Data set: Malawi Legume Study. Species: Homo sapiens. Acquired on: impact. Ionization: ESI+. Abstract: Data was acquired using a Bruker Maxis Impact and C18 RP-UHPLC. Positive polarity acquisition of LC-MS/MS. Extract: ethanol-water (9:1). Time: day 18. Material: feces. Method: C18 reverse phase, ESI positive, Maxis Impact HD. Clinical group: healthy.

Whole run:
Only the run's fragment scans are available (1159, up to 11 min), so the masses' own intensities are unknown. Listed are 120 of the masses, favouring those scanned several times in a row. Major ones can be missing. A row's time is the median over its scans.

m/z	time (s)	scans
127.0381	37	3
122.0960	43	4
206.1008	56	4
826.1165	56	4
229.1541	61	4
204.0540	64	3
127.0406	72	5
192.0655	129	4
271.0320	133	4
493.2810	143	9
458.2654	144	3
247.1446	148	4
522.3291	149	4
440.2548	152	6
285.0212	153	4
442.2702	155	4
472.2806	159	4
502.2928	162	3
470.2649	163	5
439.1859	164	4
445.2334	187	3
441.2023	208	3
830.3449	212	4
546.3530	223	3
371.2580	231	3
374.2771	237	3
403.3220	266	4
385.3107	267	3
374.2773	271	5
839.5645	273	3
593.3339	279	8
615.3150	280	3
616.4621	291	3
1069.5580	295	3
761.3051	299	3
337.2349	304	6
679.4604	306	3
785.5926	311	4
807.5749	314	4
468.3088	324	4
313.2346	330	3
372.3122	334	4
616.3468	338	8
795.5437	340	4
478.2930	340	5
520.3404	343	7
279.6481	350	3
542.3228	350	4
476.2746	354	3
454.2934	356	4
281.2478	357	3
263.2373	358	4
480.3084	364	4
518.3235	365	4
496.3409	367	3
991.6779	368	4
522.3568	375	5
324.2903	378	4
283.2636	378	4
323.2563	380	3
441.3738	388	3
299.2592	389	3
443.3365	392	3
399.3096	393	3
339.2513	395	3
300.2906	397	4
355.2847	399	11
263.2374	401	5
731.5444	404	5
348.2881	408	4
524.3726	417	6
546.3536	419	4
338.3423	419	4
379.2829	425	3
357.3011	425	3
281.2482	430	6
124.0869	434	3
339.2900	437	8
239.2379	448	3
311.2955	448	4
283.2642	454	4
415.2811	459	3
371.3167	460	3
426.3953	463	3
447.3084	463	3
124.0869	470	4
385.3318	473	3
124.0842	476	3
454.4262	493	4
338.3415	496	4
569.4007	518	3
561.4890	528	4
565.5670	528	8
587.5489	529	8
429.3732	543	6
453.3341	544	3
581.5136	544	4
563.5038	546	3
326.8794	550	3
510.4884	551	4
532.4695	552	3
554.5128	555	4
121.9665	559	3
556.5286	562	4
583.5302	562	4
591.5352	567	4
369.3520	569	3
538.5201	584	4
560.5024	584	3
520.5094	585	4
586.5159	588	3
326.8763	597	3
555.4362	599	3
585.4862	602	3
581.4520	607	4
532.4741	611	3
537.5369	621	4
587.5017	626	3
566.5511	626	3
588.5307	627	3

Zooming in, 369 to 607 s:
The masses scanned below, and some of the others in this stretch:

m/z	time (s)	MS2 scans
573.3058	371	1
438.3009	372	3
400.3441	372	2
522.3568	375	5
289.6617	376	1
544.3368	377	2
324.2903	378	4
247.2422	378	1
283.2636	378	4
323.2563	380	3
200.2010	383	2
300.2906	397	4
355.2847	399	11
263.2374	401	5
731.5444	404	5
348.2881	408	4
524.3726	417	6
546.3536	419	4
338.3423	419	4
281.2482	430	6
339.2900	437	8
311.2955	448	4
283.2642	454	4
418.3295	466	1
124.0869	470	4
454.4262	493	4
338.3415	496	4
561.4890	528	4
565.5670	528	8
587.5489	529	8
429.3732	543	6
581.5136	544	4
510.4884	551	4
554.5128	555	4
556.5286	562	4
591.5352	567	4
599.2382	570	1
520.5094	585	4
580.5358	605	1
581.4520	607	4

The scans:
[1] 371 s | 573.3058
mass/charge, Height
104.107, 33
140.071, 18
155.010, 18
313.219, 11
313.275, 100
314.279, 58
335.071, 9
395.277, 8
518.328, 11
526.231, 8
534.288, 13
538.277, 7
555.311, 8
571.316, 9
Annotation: Tentative composition C25H50O12P+. A better scan would help confirm this.

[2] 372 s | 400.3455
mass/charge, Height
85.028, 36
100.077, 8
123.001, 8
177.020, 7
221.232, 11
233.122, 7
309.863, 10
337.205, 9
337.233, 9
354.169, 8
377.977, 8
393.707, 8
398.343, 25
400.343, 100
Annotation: Low-mass fragments fit 85.028 C4H5O2+.

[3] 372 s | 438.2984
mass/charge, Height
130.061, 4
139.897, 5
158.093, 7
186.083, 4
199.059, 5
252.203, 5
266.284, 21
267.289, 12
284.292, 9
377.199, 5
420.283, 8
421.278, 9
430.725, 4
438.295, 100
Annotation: No confident match or formula.

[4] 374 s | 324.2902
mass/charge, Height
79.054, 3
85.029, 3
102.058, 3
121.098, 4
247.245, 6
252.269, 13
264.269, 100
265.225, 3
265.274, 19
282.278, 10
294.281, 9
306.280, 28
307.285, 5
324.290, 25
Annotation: Probably Cer 20:1;O2, C20H39NO3, as [M+H-H2O]+.
Peak formulas, by exact mass:
m/z 324.290 C20H38NO2+ (precursor)
m/z 306.280 C20H36NO+ (H2O lost)
m/z 282.278 C18H36NO+ (C2H2O lost)
m/z 264.269 C18H34N+ (C2H4O2 lost)
m/z 252.269 C17H34N+ (C3H4O2 lost)

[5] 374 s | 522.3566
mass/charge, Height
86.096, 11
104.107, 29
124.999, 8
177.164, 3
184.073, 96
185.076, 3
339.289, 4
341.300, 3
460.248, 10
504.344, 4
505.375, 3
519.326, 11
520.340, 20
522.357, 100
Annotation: Fragments are those of a lysophosphatidylcholine. Mass fits LPC 18:1, C26H52NO7P, as [M+H]+. Double-bond position and branching are not determined.
Peak formulas, by exact mass:
m/z 522.357 C26H53NO7P+ (precursor)
m/z 504.344 C26H51NO6P+ (H2O lost)
m/z 339.289 C21H39O3+ (C5H14NO4P lost)
m/z 184.073 C5H15NO4P+
m/z 124.999 C2H6O4P+
m/z 104.107 C5H14NO+
m/z 86.096 C5H12N+

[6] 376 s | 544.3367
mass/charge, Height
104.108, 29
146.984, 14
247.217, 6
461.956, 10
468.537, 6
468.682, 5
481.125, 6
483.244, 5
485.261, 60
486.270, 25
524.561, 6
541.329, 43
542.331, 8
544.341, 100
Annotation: Comes out with scan 5, and together they fit one molecule, C26H52NO7P, as [M+H]+ there and [M+Na]+ here. Without that clue: Precursor loses C3H9N to 485.261.

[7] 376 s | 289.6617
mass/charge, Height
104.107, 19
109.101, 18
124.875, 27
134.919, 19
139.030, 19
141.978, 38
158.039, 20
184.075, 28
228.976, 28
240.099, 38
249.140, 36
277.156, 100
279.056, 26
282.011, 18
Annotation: Unassigned.

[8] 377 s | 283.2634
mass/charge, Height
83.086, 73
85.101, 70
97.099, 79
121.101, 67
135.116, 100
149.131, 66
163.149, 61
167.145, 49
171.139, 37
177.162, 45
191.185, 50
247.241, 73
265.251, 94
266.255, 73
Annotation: Ion formula C18H35O2+; adduct and structure open. A better scan would help confirm this.

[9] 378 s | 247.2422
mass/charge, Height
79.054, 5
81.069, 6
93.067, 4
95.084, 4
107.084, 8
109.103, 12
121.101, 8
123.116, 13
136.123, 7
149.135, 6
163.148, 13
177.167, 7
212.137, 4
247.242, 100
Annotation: Ion formula C18H31+; adduct and structure open.

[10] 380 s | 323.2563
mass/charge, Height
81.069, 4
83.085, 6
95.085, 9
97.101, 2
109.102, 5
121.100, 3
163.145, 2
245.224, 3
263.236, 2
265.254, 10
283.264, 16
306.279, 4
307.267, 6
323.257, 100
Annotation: Tentative composition C20H35O3+.
Peak formulas, by exact mass:
m/z 323.257 C20H35O3+ (precursor)
m/z 263.236 C18H31O+ (C2H4O2 lost)
m/z 121.100 C9H13+
m/z 109.102 C8H13+
m/z 97.101 C7H13+
m/z 95.085 C7H11+
m/z 83.085 C6H11+
m/z 81.069 C6H9+

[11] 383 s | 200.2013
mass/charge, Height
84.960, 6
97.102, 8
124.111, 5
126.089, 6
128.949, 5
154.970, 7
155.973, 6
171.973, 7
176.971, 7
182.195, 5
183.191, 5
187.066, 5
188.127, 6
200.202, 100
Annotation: Tentative composition C12H26NO+.

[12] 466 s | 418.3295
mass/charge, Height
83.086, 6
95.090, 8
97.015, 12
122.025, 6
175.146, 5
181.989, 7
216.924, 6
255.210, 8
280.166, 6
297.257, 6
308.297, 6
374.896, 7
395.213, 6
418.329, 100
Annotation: Tentative composition C24H45NNaO3+. This ion alone may not settle the call.

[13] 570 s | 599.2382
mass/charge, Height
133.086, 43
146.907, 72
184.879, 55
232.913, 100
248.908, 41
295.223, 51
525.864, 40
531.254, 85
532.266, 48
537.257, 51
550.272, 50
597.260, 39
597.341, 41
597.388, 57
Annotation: Low-mass fragments fit 133.086 C6H13O3+. Commonly read as 133.086 (polyethylene glycol unit), though other structures fit.

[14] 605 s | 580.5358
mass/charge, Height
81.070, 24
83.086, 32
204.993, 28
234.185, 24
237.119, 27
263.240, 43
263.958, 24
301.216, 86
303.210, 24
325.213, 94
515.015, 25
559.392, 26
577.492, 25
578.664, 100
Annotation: Low-mass fragments fit 81.070 C6H9+.

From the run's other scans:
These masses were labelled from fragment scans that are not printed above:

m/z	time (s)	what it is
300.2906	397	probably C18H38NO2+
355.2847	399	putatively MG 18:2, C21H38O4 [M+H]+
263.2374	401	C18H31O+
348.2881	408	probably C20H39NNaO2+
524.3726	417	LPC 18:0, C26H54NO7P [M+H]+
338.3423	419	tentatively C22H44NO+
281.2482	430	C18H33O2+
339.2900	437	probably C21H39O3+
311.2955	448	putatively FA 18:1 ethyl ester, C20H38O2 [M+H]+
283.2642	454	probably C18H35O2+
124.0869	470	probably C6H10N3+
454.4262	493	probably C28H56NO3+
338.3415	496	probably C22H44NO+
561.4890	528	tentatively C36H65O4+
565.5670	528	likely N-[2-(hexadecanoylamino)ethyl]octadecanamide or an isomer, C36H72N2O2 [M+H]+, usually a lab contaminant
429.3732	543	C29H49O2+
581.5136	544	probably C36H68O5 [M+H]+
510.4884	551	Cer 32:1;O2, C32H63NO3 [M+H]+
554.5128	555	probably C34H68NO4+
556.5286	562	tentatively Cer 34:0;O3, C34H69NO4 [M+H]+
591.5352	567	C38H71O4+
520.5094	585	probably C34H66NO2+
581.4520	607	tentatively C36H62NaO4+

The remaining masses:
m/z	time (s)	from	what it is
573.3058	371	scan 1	tentatively C25H50O12P+
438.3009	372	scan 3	no label
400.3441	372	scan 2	no label
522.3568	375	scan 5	LPC 18:1, C26H52NO7P [M+H]+
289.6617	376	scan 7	no label
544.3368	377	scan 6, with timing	probably [M+Na]+ of the molecule that gives 522.3568 (LPC 18:1)
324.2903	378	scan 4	likely Cer 20:1;O2, C20H39NO3 [M+H-H2O]+
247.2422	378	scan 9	probably C18H31+
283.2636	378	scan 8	probably C18H35O2+
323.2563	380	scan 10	tentatively C20H35O3+
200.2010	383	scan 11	tentatively C12H26NO+
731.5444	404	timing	probably [2M+Na]+ of the molecule that gives 355.2847 (putatively MG 18:2)
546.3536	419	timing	probably [M+Na]+ of the molecule that gives 524.3726 (LPC 18:0)
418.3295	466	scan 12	tentatively C24H45NNaO3+
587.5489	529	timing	probably [M+Na]+ of the molecule that gives 565.5670 (likely N-[2-(hexadecanoylamino)ethyl]octadecanamide or an isomer), usually a lab contaminant
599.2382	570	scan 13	no label
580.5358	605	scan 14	no label

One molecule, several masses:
- At 375 s, 2 masses probably come from one molecule, LPC 18:1 (C26H52NO7P): 522.3568 [M+H]+ and 544.3368 [M+Na]+.
- At 399 s, 2 masses probably come from one molecule, putatively MG 18:2 (C21H38O4): 355.2847 [M+H]+ and 731.5444 [2M+Na]+.
- At 417 s, 2 masses probably come from one molecule, LPC 18:0 (C26H54NO7P): 524.3726 [M+H]+ and 546.3536 [M+Na]+.
- At 528 s, 2 masses probably come from one molecule, likely N-[2-(hexadecanoylamino)ethyl]octadecanamide or an isomer (C36H72N2O2), usually a lab contaminant: 565.5670 [M+H]+ and 587.5489 [M+Na]+.